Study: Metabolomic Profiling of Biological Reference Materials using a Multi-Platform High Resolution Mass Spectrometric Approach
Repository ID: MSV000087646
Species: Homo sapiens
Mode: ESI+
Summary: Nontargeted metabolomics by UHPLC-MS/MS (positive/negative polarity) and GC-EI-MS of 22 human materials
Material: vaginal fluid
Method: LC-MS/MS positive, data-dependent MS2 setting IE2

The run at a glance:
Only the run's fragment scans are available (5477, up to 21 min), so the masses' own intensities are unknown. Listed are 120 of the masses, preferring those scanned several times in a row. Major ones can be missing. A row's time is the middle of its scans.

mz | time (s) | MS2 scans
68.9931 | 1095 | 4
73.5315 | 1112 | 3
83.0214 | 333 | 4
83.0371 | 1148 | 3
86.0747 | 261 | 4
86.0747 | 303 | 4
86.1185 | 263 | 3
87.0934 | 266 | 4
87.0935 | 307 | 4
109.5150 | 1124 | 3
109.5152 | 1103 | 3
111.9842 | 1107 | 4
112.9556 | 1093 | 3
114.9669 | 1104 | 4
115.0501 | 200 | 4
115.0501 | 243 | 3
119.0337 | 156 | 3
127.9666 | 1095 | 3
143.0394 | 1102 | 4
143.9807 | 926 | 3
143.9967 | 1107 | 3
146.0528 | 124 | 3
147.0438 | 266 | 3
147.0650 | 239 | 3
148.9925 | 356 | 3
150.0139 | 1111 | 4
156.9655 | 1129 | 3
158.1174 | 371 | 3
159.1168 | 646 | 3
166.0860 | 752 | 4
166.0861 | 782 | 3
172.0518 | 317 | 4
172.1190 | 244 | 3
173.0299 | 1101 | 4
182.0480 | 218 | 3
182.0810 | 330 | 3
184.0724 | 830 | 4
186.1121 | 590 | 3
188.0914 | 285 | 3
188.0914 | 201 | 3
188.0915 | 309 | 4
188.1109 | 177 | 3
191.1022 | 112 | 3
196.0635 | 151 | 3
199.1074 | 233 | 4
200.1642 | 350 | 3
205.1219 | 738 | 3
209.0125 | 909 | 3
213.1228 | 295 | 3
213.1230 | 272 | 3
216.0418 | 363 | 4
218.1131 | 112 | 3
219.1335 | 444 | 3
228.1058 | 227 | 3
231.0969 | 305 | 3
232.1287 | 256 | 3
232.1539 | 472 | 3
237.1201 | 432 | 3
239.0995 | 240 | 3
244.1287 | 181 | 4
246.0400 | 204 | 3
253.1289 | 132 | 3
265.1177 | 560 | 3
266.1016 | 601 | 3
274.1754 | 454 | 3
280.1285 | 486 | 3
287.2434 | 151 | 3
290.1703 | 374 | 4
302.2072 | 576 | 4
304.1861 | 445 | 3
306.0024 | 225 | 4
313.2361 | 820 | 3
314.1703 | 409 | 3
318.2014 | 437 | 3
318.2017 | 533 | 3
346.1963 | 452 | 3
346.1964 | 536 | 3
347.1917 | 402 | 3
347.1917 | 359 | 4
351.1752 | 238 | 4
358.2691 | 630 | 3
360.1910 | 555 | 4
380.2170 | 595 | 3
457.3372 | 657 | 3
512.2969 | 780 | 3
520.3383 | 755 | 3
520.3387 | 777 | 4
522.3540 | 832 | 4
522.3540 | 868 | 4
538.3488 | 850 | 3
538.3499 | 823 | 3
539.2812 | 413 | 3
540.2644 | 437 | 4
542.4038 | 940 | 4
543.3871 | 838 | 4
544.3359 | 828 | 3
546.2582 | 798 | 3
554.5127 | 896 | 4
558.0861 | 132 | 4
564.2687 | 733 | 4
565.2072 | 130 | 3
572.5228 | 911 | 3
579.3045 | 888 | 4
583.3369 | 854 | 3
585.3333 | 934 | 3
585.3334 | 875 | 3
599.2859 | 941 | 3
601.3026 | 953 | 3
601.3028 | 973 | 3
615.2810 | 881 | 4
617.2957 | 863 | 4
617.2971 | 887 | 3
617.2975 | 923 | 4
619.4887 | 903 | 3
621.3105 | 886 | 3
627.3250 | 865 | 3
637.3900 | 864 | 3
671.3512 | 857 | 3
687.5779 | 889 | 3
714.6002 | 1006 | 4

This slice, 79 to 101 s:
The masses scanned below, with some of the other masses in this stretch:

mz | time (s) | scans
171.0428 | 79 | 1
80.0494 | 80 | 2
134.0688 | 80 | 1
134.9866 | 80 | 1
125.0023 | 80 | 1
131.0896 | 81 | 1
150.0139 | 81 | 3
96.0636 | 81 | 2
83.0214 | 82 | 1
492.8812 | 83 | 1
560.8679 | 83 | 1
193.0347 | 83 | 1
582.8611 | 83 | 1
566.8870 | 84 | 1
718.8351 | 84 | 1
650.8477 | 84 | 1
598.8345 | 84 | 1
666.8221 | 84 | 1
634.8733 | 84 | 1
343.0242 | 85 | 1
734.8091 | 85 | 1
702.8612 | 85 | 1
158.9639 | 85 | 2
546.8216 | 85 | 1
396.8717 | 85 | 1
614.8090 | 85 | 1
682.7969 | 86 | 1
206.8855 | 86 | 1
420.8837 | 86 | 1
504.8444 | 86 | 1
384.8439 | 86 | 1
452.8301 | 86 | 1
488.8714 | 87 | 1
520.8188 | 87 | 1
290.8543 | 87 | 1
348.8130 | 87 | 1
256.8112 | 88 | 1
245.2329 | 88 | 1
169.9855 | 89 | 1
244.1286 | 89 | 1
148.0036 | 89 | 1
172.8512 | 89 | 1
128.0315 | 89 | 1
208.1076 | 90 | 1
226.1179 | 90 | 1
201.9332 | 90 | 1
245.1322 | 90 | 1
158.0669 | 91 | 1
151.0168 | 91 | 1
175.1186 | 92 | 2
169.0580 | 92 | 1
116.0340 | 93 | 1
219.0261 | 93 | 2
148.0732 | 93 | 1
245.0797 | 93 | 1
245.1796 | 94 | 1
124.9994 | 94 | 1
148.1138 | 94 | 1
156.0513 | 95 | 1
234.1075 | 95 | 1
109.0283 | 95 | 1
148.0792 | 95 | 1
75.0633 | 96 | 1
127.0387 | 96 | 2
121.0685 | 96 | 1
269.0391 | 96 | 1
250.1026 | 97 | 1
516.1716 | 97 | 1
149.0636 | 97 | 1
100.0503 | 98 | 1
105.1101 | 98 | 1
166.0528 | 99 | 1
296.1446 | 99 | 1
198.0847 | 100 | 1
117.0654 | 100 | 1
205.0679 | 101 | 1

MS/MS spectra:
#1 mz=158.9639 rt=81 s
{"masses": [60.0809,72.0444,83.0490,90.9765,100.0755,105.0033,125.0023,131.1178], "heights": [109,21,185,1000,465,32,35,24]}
Reads as salt cluster ion. A better scan would help confirm this.

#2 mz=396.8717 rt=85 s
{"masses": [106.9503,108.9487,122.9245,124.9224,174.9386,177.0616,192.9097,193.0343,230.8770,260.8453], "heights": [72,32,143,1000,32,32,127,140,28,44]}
Reads as inorganic or metal-containing ion.

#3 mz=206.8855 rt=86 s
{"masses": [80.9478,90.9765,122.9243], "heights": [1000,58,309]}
Reads as inorganic or metal-containing ion.

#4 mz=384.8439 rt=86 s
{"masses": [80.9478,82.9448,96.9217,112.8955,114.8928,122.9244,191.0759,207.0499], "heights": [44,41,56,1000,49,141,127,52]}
Reads as inorganic or metal-containing ion.

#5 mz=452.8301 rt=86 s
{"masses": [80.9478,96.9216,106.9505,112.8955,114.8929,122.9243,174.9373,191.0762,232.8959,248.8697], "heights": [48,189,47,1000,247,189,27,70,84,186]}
Reads as inorganic or metal-containing ion.

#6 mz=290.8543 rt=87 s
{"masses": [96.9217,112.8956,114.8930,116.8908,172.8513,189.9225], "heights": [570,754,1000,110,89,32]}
Reads as inorganic or metal-containing ion.

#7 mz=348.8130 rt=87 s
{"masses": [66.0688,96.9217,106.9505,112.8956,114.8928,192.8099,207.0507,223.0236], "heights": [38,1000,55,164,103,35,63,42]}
Reads as inorganic or metal-containing ion.

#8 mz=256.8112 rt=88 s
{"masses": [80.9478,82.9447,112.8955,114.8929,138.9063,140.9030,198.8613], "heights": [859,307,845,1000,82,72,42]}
Reads as inorganic or metal-containing ion.

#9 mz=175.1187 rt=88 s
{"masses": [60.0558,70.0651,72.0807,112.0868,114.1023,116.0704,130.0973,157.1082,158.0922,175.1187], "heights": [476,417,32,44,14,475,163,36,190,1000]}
Arginine, C6H14N4O2, [M+H]+, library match (level 2). SMILES N=C(N)NCCCC(N)C(=O)O. Compound class: Carboxylic acids and derivatives.
Peaks:
  70.0651 = C4H8N+
  72.0807 = C4H10N+
  112.0868 = C5H10N3+
  114.1023 = C5H12N3+
  116.0704 = C5H10NO2+ from *CCCC(N)C(=O)O
  130.0973 = C5H12N3O+
  157.1082 = C6H13N4O+
  158.0922 = C6H12N3O2+
  175.1187 = C6H15N4O2+ (precursor)

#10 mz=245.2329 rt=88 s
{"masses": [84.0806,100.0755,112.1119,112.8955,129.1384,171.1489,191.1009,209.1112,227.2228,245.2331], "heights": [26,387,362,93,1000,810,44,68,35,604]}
C12H28N4O, seen as [M+H]+. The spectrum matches N1-acetylspermine, CC(O)=NCCCNCCCCNCCCN (MSI level 2). Belongs to Carboxylic acids and derivatives.
Peaks:
  84.0806 = C5H10N+
  100.0755 = C5H10NO+ from *CCCN=C(C)O
  112.1119 = C7H14N+
  129.1384 = C7H17N2+ from *CCCCNCCCN
  171.1489 = C9H19N2O+ from *CCCCNCCCN=C(C)O
  227.2228 = C12H27N4+
  245.2331 = C12H29N4O+ (precursor)

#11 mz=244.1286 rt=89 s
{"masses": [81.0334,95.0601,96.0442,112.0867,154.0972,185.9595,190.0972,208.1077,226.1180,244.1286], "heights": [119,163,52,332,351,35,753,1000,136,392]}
Likely formula C10H17N3O4 ([M+H]+, ion C10H18N3O4+).
Peaks:
  81.0334 = C5H5O+
  95.0601 = C5H7N2+
  96.0442 = C5H6NO+
  112.0867 = C5H10N3+
  154.0972 = C7H12N3O+
  190.0972 = C10H12N3O+
  208.1077 = C10H14N3O2+
  226.1180 = C10H16N3O3+
  244.1286 = C10H18N3O4+ (precursor)

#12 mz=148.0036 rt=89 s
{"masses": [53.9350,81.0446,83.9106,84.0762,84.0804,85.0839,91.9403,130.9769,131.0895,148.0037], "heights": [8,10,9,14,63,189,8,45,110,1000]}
Ion formula C2H7NNaO3S+; adduct and structure open. A better scan would help confirm this.

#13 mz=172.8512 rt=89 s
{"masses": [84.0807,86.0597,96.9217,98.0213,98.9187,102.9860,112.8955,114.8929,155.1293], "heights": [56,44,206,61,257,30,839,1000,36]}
Reads as inorganic or metal-containing ion.

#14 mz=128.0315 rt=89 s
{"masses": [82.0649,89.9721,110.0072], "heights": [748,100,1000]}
Ion formula C3H7NNaO3+; adduct and structure open. Another ion of the same compound would help confirm this.

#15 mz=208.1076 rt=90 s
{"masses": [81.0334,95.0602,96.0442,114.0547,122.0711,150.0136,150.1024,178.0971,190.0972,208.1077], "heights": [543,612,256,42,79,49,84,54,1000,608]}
Elutes with scan 11, and the two masses fit one molecule, C10H17N3O4, as [M+H]+ there and [M+H-2H2O]+ here. That would make the ion C10H14N3O2+.
Peaks:
  81.0334 = C5H5O+
  95.0602 = C5H7N2+
  96.0442 = C5H6NO+
  114.0547 = C5H8NO2+
  122.0711 = C6H8N3+
  150.1024 = C8H12N3+
  178.0971 = C9H12N3O+
  190.0972 = C10H12N3O+
  208.1077 = C10H14N3O2+ (precursor)

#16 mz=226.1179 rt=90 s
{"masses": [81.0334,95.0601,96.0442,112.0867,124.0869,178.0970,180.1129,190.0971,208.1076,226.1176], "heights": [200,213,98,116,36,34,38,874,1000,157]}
Comes out with scan 11, and the two masses fit one molecule, C10H17N3O4, as [M+H]+ there and [M+H-H2O]+ here. That would make the ion C10H16N3O3+.
Peaks:
  81.0334 = C5H5O+
  95.0601 = C5H7N2+
  96.0442 = C5H6NO+
  112.0867 = C5H10N3+
  190.0971 = C10H12N3O+
  208.1076 = C10H14N3O2+
  226.1176 = C10H16N3O3+ (precursor)

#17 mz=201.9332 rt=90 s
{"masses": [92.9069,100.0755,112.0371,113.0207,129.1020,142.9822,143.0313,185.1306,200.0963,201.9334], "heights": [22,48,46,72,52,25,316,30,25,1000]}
No annotation.

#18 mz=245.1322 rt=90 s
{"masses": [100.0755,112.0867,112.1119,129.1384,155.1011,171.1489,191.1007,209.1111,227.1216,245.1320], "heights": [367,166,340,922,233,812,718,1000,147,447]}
Best ion formula, uncertain: C10H18N3O4+. What was isolated is the M+1 isotope of that ion.

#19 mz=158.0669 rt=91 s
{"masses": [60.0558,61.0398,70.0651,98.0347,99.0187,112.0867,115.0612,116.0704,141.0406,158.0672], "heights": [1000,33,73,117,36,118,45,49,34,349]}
Likely formula C4H7N5O2 ([M+H]+, ion C4H8N5O2+).
Possible structures for C4H7N5O2 [M+H]+ (probability):
  5-guanidinohydantoin, N=C(N)NC1NC(=O)NC1=O: 24%
  (2-amino-5-oxo-1,4-dihydroimidazol-4-yl)urea, NC(=O)NC1N=C(N)NC1=O: 5%
  none of these: 71%
Peaks:
  98.0347 = C3H4N3O+
  158.0672 = C4H8N5O2+ (precursor)

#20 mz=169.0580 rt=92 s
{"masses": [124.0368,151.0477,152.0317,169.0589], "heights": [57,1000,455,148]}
C5H10N2O3, seen as [M+Na]+; assigned to Glutamine, NC(=O)CCC(N)C(=O)O. Class: Carboxylic acids and derivatives.
Possible structures for C5H10N2O3 [M+Na]+ (probability):
  Glutamine, NC(=O)CCC(N)C(=O)O: 94%
  none of these: 6%
Peaks:
  124.0368 = C4H7NNaO2+
  151.0477 = C5H8N2NaO2+
  152.0317 = C5H7NNaO3+
  169.0589 = C5H10N2NaO3+ (precursor)

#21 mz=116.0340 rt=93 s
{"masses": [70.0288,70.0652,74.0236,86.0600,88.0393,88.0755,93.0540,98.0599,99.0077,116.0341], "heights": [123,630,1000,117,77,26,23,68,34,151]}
Ion formula C4H6NO3+; adduct and structure open.
Possible structures for C4H5NO3 [M+H]+ (probability):
  3-aminooxolane-2,5-dione, NC1CC(=O)OC1=O: 22%
  4-oxoazetidine-2-carboxylic acid, O=C1CC(C(=O)O)N1: 5%
  none of these: 73%
Peaks:
  70.0288 = C3H4NO+
  74.0236 = C2H4NO2+
  88.0393 = C3H6NO2+
  116.0341 = C4H6NO3+ (precursor)

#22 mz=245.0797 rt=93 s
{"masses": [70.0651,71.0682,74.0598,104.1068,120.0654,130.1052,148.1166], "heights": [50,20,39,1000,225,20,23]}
By mass alone: 120.0654 C4H10NO3+, 104.1068 C5H14NO+, 70.0651 C4H8N+. Formula candidates: C6H17N2O6S+ 0.16.

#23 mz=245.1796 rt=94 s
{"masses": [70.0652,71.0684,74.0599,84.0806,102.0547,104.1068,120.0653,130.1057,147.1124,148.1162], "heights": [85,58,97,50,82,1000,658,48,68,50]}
By mass alone: 70.0652 C4H8N+.

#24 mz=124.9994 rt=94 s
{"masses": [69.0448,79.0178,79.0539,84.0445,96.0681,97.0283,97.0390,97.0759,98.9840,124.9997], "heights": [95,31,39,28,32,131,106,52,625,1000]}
Not annotated.

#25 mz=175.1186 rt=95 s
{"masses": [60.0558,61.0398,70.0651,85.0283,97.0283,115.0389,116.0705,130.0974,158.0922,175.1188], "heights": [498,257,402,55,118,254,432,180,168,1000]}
[M+H]+ of C6H14N4O2. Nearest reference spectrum Arginine, N=C(N)NCCCC(N)C(=O)O; the fit is partial, so an isomer is as likely. (Organic acids and derivatives / Carboxylic acids and derivatives).
Peaks:
  70.0651 = C4H8N+
  116.0705 = C5H10NO2+
  130.0974 = C5H12N3O+
  158.0922 = C6H12N3O2+
  175.1188 = C6H15N4O2+ (precursor)

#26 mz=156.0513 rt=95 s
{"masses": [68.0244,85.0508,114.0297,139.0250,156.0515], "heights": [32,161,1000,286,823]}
Likely formula C4H5N5O2 ([M+H]+, ion C4H6N5O2+). Class: Carboxylic acids and derivatives.
Possible structures for C4H5N5O2 [M+H]+ (probability):
  2-(4,5-dioxo-1H-imidazol-2-yl)guanidine, NC(N)=NC1=NC(=O)C(=O)N1: 35%
  1-(2,5-dioxoimidazolidin-4-ylidene)guanidine, N=C(N)N=C1NC(=O)NC1=O: 12%
  2,4-diamino-5-nitroso-1H-pyrimidin-6-one, Nc1nc(N)c(N=O)c(=O)[nH]1: 6%
  none of these: 47%
Peaks:
  114.0297 = C3H4N3O2+
  139.0250 = C4H3N4O2+
  156.0515 = C4H6N5O2+ (precursor)

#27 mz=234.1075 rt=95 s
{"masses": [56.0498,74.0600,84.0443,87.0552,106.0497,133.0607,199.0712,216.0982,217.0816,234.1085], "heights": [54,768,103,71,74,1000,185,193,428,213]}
Likely formula C8H15N3O5 ([M+H]+, ion C8H16N3O5+). Class: Carboxylic acids and derivatives.
Possible structures for C8H15N3O5 [M+H]+ (probability):
  Thr-Asn, CC(O)C(N)C(=O)NC(CC(N)=O)C(=O)O: 49%
  none of these: 51%
Peaks:
  56.0498 = C3H6N+
  74.0600 = C3H8NO+
  84.0443 = C4H6NO+
  87.0552 = C3H7N2O+
  106.0497 = C3H8NO3+
  133.0607 = C4H9N2O3+
  199.0712 = C8H11N2O4+
  216.0982 = C8H14N3O4+
  217.0816 = C8H13N2O5+
  234.1085 = C8H16N3O5+ (precursor)

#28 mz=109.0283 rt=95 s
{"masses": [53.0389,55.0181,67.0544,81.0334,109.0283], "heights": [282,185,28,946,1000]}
Ion formula C6H5O2+; adduct and structure open.
Peaks:
  53.0389 = C4H5+
  55.0181 = C3H3O+
  81.0334 = C5H5O+
  109.0283 = C6H5O2+ (precursor)

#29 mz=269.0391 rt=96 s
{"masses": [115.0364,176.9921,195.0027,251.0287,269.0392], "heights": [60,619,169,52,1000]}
[M+Na]+ of C6H15O8P; best candidate, uncertain: glycero-3-phospho-(1'-glycerol), O=P(O)(OCC(O)CO)OCC(O)CO.
Possible structures for C6H15O8P [M+Na]+ (probability):
  glycero-3-phospho-(1'-glycerol), O=P(O)(OCC(O)CO)OCC(O)CO: 51%
  bis(1,3-dihydroxypropan-2-yl) hydrogen phosphate, O=P(O)(OC(CO)CO)OC(CO)CO: 7%
  O=P(O)(OCC(O)CO)OC(CO)CO: 4%
  none of these: 38%
Peaks:
  115.0364 = C3H8NaO3+
  176.9921 = C3H7NaO5P+
  195.0027 = C3H9NaO6P+
  251.0287 = C6H13NaO7P+
  269.0392 = C6H15NaO8P+ (precursor)

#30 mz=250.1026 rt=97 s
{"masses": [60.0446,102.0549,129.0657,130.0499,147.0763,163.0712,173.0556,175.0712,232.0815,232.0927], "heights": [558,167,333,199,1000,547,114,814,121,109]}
Tentatively Ser-Ser-Gly, NC(CO)C(=O)NC(CO)C(=O)NCC(=O)O or a related isomer (C8H15N3O6, [M+H]+). Class: Polypeptides.
Peaks:
  60.0446 = C2H6NO+
  102.0549 = C4H8NO2+
  129.0657 = C5H9N2O2+
  130.0499 = C5H8NO3+
  147.0763 = C5H11N2O3+
  163.0712 = C5H11N2O4+
  173.0556 = C6H9N2O4+
  175.0712 = C6H11N2O4+
  232.0927 = C8H14N3O5+

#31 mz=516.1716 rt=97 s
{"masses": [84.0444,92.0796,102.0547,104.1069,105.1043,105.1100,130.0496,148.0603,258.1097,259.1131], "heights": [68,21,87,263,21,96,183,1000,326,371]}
By mass alone: 148.0603 C5H10NO4+, 130.0496 C5H8NO3+, 104.1069 C5H14NO+, 102.0547 C4H8NO2+, 84.0444 C4H6NO+.

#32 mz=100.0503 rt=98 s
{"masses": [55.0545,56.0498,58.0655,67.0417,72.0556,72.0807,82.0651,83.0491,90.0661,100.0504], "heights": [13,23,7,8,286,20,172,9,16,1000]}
Ion formula C3H6N3O+; adduct and structure open. Another ion of the same compound would help confirm this.

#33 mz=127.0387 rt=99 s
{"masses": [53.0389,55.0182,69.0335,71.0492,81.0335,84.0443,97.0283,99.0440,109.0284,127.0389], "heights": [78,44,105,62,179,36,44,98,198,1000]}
Ion formula C6H7O3+; adduct and structure open.
Peaks:
  53.0389 = C4H5+
  55.0182 = C3H3O+
  69.0335 = C4H5O+
  71.0492 = C4H7O+
  81.0335 = C5H5O+
  97.0283 = C5H5O2+
  99.0440 = C5H7O2+
  109.0284 = C6H5O2+
  127.0389 = C6H7O3+ (precursor)

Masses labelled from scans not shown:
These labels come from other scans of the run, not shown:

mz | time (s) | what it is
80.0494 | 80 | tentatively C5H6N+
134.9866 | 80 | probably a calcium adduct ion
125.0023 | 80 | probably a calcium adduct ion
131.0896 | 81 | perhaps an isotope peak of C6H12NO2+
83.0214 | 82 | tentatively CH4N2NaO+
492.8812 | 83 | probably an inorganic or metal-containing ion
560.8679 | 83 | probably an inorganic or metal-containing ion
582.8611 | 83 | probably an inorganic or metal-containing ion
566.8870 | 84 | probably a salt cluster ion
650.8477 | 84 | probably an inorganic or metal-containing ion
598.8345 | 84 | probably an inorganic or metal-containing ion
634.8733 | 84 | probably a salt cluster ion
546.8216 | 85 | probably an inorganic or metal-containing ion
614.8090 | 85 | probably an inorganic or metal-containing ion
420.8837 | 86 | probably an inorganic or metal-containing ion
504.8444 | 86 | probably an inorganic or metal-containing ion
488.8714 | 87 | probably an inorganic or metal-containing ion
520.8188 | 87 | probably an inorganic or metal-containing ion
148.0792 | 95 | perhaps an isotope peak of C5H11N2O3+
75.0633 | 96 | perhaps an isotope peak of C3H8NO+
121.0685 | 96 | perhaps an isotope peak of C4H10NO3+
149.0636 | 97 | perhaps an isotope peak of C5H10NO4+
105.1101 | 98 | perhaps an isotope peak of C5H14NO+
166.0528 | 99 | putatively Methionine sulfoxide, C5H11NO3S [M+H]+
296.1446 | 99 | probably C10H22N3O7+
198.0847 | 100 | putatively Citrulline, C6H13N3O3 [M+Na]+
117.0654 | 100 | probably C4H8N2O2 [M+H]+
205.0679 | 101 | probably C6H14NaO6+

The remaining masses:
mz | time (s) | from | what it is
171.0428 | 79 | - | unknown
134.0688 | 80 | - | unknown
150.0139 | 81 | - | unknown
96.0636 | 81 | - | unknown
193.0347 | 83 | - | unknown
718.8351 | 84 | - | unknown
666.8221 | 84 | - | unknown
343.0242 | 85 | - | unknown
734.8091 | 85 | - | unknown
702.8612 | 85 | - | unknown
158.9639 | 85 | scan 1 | probably a salt cluster ion
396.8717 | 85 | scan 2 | probably an inorganic or metal-containing ion
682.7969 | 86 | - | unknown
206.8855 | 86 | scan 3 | probably an inorganic or metal-containing ion
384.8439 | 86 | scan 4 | probably an inorganic or metal-containing ion
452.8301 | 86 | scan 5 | probably an inorganic or metal-containing ion
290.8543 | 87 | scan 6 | probably an inorganic or metal-containing ion
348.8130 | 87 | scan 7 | probably an inorganic or metal-containing ion
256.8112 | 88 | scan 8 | probably an inorganic or metal-containing ion
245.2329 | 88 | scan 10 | putatively N1-acetylspermine, C12H28N4O [M+H]+
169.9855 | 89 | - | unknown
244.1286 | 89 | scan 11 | probably C10H17N3O4 [M+H]+
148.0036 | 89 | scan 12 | probably C2H7NNaO3S+
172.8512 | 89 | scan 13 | probably an inorganic or metal-containing ion
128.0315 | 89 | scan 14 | probably C3H7NNaO3+
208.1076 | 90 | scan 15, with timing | probably [M+H-2H2O]+ of the molecule that gives 244.1286 (C10H17N3O4)
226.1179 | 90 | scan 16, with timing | probably [M+H-H2O]+ of the molecule that gives 244.1286 (C10H17N3O4)
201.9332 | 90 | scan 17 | unknown
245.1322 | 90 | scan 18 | perhaps an isotope peak of C10H18N3O4+
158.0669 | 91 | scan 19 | probably C4H7N5O2 [M+H]+
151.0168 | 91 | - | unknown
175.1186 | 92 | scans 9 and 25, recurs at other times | putatively Arginine, C6H14N4O2 [M+H]+ (perhaps background, or a peak's tail)
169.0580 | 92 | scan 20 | Glutamine, C5H10N2O3 [M+Na]+
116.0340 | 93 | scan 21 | C4H6NO3+
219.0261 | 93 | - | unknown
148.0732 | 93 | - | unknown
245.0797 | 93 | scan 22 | unknown
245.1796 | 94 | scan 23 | unknown
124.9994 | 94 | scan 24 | unknown
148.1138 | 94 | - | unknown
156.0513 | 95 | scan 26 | probably C4H5N5O2 [M+H]+
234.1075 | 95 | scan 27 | probably C8H15N3O5 [M+H]+
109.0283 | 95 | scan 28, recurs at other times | C6H5O2+ (perhaps background, or a peak's tail)
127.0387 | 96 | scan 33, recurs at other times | C6H7O3+ (perhaps background, or a peak's tail)
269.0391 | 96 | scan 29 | tentatively glycero-3-phospho-(1'-glycerol), C6H15O8P [M+Na]+
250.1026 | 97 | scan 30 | tentatively Ser-Ser-Gly or an isomer, C8H15N3O6 [M+H]+
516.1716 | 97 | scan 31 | unknown
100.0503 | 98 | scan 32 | probably C3H6N3O+

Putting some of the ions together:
- At 89 s, 3 masses probably come from one molecule, C10H17N3O4: 244.1286 [M+H]+, 226.1179 [M+H-H2O]+ and 208.1076 [M+H-2H2O]+.